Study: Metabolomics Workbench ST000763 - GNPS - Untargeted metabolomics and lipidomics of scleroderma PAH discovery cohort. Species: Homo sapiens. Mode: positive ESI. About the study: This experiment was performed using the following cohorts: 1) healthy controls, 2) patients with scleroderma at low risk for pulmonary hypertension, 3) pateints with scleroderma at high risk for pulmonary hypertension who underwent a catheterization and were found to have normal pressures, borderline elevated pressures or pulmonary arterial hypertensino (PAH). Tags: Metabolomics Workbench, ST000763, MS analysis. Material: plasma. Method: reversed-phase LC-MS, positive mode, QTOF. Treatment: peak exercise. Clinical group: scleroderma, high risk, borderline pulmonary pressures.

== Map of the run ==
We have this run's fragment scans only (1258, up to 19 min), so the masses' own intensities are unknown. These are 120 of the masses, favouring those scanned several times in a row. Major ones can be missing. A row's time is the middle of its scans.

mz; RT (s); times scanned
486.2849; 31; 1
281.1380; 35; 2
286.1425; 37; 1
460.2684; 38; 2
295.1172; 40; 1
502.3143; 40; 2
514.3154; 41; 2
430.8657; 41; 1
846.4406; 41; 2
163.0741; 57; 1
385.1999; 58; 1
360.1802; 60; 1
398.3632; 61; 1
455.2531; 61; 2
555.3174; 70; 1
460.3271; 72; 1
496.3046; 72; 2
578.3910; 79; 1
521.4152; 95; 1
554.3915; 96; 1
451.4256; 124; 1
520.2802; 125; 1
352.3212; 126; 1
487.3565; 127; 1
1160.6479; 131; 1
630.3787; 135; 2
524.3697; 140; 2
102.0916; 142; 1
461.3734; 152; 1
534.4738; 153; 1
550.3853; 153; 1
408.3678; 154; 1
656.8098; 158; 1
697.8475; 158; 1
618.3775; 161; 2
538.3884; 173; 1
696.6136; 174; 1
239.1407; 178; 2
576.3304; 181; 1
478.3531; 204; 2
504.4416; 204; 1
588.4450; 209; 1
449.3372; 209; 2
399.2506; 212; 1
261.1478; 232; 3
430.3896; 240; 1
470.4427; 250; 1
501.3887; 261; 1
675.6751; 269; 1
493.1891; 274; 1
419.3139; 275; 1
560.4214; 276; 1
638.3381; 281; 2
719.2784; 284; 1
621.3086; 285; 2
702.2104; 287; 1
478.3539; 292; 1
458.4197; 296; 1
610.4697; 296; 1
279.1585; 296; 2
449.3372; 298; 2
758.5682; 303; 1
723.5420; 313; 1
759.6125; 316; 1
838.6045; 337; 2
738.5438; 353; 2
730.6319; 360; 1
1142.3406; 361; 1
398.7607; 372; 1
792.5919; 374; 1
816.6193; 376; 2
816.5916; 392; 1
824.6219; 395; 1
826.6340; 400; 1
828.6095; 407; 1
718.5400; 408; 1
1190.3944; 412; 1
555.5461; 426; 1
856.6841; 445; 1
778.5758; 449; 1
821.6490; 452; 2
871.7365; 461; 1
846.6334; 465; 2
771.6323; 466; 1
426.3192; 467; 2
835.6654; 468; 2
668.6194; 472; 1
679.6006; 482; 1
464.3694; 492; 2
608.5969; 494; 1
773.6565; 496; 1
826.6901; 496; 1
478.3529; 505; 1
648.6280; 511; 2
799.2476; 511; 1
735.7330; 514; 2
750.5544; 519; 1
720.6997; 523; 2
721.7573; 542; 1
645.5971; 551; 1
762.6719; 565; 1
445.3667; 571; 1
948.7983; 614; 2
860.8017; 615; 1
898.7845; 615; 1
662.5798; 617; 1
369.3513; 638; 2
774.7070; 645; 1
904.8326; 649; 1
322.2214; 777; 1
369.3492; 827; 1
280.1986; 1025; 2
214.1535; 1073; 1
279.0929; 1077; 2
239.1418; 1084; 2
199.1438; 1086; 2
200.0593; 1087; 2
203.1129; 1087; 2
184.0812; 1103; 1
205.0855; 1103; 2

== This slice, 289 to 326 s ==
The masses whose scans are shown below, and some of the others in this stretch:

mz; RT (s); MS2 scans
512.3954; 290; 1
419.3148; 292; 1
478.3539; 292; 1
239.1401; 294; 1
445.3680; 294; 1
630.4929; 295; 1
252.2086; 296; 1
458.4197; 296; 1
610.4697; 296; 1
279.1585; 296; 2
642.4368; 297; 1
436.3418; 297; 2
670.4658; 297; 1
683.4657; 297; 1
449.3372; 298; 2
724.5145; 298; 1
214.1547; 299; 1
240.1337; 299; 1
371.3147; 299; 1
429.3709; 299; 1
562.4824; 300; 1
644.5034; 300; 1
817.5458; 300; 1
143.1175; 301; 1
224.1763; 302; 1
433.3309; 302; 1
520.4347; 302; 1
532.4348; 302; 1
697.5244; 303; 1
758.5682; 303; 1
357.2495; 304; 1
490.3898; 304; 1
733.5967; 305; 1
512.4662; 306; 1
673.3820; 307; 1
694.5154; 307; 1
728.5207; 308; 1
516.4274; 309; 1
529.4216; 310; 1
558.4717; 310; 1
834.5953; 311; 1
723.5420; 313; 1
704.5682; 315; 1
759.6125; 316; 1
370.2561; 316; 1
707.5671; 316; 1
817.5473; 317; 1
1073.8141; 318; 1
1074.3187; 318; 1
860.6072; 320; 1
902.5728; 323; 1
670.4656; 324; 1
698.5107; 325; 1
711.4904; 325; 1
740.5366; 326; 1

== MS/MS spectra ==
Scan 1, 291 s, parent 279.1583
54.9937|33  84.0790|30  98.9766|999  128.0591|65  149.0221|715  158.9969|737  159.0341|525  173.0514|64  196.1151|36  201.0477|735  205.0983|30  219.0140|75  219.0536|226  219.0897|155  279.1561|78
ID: Likely calcium adduct ion: CaC10H27N2O4+.

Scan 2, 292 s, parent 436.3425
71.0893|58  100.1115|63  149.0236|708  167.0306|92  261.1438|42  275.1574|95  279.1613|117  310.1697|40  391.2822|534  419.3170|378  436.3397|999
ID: Best ion formula, uncertain: C26H46NO4+. This scan alone may not settle the call.
Chance of each structure for C26H42O4 [M+NH4]+: Dinonyl phthalate, CCCCCCCCCOC(=O)c1ccccc1C(=O)OCCCCCCCCC, p=14%; Octyl decyl phthalate, CCCCCCCCCCOC(=O)c1ccccc1C(=O)OCCCCCCCC, p=9%; 1-O-heptyl 2-O-undecyl benzene-1,2-dicarboxylate, CCCCCCCCCCCOC(=O)c1ccccc1C(=O)OCCCCCCC, p=5%; 2-octadecoxycarbonylbenzoic acid, CCCCCCCCCCCCCCCCCCOC(=O)c1ccccc1C(=O)O, p=3%; other, p=69%
Fragment ions: 149.0236: C8H5O3+; 279.1613: C16H23O4+ loss of C10H23N; 419.3170: C26H43O4+ loss of NH3; 436.3397: C26H46NO4+ precursor

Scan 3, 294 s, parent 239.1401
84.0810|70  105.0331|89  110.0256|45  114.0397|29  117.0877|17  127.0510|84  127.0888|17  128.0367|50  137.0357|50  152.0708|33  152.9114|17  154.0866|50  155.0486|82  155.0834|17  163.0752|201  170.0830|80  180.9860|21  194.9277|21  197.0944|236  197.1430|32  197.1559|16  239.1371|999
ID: Mass differences fit C3H6 to 197.0944. Fragments with one fitting formula: 84.0810 C5H10N+. No confident formula. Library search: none.

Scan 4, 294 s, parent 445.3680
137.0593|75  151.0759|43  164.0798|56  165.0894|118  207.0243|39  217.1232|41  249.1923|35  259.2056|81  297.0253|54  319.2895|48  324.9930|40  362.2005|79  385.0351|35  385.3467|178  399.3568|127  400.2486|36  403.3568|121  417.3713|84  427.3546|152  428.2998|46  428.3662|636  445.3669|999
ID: Best ion formula, uncertain: C29H49O3+.
Chance of each structure for C29H48O3 [M+H]+: CCC(CCC(C)C1CCC2=C3C(O)C4OC45CC(O)CCC5(C)C3CCC21C)C(C)C, p=20%; CCC1(O)CCC2(C)C(=CCC3C2C(=O)CC2(C)C(C(C)CCC(O)C(C)C)CCC32)C1, p=3%; other, p=77%
Fragment ions: 137.0593: C8H9O2+; 151.0759: C9H11O2+; 217.1232: C14H17O2+; 259.2056: C18H27O+ loss of C11H22O2; 385.3467: C27H45O+ loss of C2H4O2; 403.3568: C27H47O2+ loss of C2H2O; 417.3713: C28H49O2+ loss of CO; 428.3662: C29H48O2+•; 445.3669: C29H49O3+ precursor

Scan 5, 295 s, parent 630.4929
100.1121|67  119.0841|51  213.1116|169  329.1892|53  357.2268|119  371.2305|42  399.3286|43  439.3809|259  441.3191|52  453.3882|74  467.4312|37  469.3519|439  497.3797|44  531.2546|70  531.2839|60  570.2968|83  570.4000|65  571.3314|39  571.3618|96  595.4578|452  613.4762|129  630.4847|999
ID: Mass differences fit H2O + NH3 to 595.4578. Fragments with one fitting formula: 100.1121 C6H14N+. No confident formula. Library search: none.

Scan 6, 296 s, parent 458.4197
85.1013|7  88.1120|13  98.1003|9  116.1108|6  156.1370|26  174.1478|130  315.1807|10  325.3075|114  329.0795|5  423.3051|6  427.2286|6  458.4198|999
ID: Fragments with one fitting formula: 88.1120 C5H14N+, 85.1013 C6H13+. No confident formula. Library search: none.

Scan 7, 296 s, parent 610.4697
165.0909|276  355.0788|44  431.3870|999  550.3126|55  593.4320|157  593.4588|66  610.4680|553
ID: Tentatively Cc1c(C)c2c(c(C)c1OC1OC(CO)C(O)C(O)C1O)CCC(C)(CCCC(C)CCCC(C)CCCC(C)C)O2 or a related isomer (C35H60O7, [M+NH4]+). Class: Prenol lipids.
Fragment ions: 165.0909: C10H13O2+; 431.3870: C29H51O2+ loss of C6H13NO5; 610.4680: C35H64NO7+ precursor

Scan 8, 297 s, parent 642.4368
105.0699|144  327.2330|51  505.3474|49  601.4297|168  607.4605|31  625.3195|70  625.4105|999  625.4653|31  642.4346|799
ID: Best ion formula, uncertain: C38H60NO7+.
Chance of each structure for C38H56O7 [M+NH4]+: CCCCCCCCCCCCCCCC(=O)OCC(O)C1OC(c2ccc(C)cc2)OC2COC(c3ccc(C)cc3)OC21 (in silico), p=10%; other, p=90%
Fragment ions: 105.0699: C8H9+; 327.2330: C22H31O2+; 625.4105: C38H57O7+ loss of NH3; 642.4346: C38H60NO7+ precursor

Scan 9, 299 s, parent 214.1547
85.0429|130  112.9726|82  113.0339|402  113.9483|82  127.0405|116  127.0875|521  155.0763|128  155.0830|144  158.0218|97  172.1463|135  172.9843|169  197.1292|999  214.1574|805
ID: Mass differences fit NH3 to 197.1292, C3H9N to 155.0830. Candidate ion formulas, none certain: C10H20N3O2+ 0.86. The first would be C10H19N3O2 as [M+H]+. Assuming C10H20N3O2+: fragments: 197.1292 C10H17N2O2+, 127.0875 C6H11N2O+, 113.0339 C4H5N2O2+. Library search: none.

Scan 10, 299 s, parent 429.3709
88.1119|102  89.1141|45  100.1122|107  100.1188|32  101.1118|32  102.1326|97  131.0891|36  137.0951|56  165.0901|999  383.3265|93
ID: Fragments with one fitting formula: 100.1122 C6H14N+, 88.1119 C5H14N+. No confident formula. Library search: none.

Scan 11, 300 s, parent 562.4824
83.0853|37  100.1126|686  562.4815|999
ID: Fragments with one fitting formula: 100.1126 C6H14N+, 83.0853 C6H11+. Candidate ion formulas, none certain: C35H64NO4+ 0.73. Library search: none.

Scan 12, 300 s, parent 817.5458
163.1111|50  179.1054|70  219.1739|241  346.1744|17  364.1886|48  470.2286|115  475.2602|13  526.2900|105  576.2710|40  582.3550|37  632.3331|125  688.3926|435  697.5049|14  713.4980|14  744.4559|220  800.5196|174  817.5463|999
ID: Best ion formula, uncertain: C48H73N4O7+. This scan alone may not settle the call.
Fragment ions: 179.1054: C9H13N3O+•; 219.1739: C15H23O+; 364.1886: C18H26N3O5+; 470.2286: C25H32N3O6+; 526.2900: C29H40N3O6+; 576.2710: C32H38N3O7+; 582.3550: C33H48N3O6+; 632.3331: C36H46N3O7+ loss of C12H27N; 688.3926: C40H54N3O7+ loss of C8H19N; 744.4559: C44H62N3O7+ loss of C4H11N; 800.5196: C48H70N3O7+ loss of NH3; 817.5463: C48H73N4O7+ precursor

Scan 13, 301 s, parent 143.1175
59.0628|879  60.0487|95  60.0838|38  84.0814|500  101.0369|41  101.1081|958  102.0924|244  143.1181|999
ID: C7H15N2O+; most likely C7H14N2O as [M+H]+. No structure assigned.
Fragment ions: 84.0814: C5H10N+ loss of C2H5NO; 101.1081: C5H13N2+ loss of C2H2O; 102.0924: C5H12NO+ loss of C2H3N; 143.1181: C7H15N2O+ precursor

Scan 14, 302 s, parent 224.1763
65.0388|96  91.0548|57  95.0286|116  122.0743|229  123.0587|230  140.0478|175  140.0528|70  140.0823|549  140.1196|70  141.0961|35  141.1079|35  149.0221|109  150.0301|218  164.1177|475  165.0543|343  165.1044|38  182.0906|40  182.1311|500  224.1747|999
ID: Mass differences fit C3H6 to 182.1311. Fragments with one fitting formula: 91.0548 C7H7+, 65.0388 C5H5+. No confident formula. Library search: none.

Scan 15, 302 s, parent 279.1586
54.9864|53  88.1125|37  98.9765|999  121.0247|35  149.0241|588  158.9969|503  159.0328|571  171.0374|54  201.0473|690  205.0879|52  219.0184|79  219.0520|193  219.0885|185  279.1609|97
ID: Likely calcium adduct ion: CaC10H27N2O4+.

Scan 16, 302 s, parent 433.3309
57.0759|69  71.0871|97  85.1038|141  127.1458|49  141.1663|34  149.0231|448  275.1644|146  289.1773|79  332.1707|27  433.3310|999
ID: Composition C27H45O4+; not identified further. This scan alone may not settle the call.
Fragment ions: 149.0231: C8H5O3+; 275.1644: C17H23O3+ loss of C10H22O; 433.3310: C27H45O4+ precursor

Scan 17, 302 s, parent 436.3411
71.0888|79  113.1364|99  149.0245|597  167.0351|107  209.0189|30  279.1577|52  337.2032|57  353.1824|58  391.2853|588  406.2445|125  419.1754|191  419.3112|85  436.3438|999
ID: C26H46NO4+; most likely C26H42O4 as [M+NH4]+. No structure assigned. Class: Benzene and substituted derivatives. This scan alone may not settle the call.
Fragment ions: 149.0245: C8H5O3+; 167.0351: C8H7O4+; 391.2853: C24H39O4+ loss of C2H7N; 436.3438: C26H46NO4+ precursor

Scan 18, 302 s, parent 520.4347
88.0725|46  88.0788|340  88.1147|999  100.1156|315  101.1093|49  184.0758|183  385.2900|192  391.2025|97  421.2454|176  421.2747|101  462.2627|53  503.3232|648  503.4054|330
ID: Best ion formula, uncertain: C30H59NNaO4+. Another ion of the same compound would help confirm this.

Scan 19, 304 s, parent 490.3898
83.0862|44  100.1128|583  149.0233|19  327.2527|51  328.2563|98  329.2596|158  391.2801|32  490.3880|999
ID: C30H52NO4+; most likely C30H51NO4 as [M+H]+. No structure assigned. Class: Steroids and steroid derivatives. This scan alone may not settle the call.
Fragment ions: 83.0862: C6H11+; 100.1128: C6H14N+; 327.2527: C19H35O4+ loss of C11H17N; 490.3880: C30H52NO4+ precursor

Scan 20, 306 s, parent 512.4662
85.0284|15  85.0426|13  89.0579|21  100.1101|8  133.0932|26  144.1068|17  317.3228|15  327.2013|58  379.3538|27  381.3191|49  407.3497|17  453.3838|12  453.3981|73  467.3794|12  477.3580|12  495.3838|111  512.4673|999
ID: Best ion formula, uncertain: C31H62NO4+. This scan alone may not settle the call.

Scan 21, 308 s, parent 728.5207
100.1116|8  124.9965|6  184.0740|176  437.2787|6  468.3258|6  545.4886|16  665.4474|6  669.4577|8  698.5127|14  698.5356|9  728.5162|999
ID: PC 32:3, C40H74NO8P, [M+H]+; phosphatidylcholine by its class-specific fragments. Only the total of carbons and double bonds is known.
Fragment ions: 100.1116: C6H14N+; 184.0740: C5H15NO4P+; 698.5127: C39H73NO7P+ loss of CH2O; 728.5162: C40H75NO8P+ precursor

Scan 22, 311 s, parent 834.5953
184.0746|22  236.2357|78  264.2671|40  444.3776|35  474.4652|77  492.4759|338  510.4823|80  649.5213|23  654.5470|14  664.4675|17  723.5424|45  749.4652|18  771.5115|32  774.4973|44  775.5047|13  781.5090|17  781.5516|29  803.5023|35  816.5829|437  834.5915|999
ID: A weak lead: Hex2Cer 32:1;O2, C44H83NO13, [M+H]+.
Fragment ions: 474.4652: C32H60NO+; 492.4759: C32H62NO2+; 723.5424: C42H75O9+; 781.5516: C44H77O11+ loss of 2 H2O + NH3; 816.5829: C44H82NO12+ loss of H2O; 834.5915: C44H84NO13+ precursor

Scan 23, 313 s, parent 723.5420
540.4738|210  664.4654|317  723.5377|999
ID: A weak lead: SM 34:2;O2, C39H77N2O6P, [M+Na]+.
Fragment ions: 664.4654: C36H68NNaO6P+ loss of C3H9N; 723.5377: C39H77N2NaO6P+ precursor

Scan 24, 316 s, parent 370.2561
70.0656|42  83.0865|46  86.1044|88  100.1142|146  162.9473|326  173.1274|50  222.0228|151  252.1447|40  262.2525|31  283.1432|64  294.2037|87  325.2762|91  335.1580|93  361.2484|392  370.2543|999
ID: Fragments with one fitting formula: 83.0865 C6H11+, 70.0656 C4H8N+. No confident formula. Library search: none.

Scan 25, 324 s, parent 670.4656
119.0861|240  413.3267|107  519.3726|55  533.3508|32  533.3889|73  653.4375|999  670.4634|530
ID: Fragments with one fitting formula: 119.0861 C9H11+. Candidate ion formulas, none certain: C38H65NNaO7+ 0.10. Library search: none.

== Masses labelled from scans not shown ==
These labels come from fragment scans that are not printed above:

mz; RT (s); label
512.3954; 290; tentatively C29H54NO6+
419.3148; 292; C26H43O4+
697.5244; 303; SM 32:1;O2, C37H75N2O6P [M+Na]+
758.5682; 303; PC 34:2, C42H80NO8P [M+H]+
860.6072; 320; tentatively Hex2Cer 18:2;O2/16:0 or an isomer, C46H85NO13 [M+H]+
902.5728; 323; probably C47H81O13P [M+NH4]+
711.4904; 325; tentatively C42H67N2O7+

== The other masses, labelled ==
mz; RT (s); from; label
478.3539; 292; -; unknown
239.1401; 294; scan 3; unknown
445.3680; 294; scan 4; tentatively C29H49O3+
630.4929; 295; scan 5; unknown
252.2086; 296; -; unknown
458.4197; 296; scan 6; unknown
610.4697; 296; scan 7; tentatively Cc1c(C)c2c(c(C)c1OC1OC(CO)C(O)C(O)C1O)CCC(C)(CCCC(C)CCCC(C)CCCC(C)C)O2 or an isomer, C35H60O7 [M+NH4]+
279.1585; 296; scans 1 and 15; probably a calcium adduct ion
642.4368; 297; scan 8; tentatively C38H60NO7+
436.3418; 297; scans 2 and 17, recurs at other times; probably C26H42O4 [M+NH4]+ (perhaps background, or a peak's tail)
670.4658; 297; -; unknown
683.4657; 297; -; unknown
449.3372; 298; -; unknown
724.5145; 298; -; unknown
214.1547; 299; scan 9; unknown
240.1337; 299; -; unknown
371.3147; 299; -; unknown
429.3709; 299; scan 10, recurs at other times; unknown (perhaps background, or a peak's tail)
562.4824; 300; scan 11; unknown
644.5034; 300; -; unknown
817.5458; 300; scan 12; tentatively C48H73N4O7+
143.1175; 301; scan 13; probably C7H14N2O [M+H]+
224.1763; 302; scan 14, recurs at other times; unknown (perhaps background, or a peak's tail)
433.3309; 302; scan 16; probably C27H45O4+
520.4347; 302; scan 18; tentatively C30H59NNaO4+
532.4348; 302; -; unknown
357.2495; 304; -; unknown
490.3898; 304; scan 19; probably C30H51NO4 [M+H]+
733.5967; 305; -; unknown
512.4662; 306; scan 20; tentatively C31H62NO4+
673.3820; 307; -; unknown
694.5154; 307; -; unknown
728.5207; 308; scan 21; PC 32:3, C40H74NO8P [M+H]+
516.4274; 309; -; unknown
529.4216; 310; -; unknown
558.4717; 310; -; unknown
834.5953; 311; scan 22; tentatively Hex2Cer 32:1;O2, C44H83NO13 [M+H]+
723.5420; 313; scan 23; tentatively SM 34:2;O2, C39H77N2O6P [M+Na]+
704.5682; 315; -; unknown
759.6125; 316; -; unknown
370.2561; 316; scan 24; unknown
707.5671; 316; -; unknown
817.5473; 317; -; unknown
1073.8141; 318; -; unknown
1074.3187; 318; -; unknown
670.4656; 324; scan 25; unknown
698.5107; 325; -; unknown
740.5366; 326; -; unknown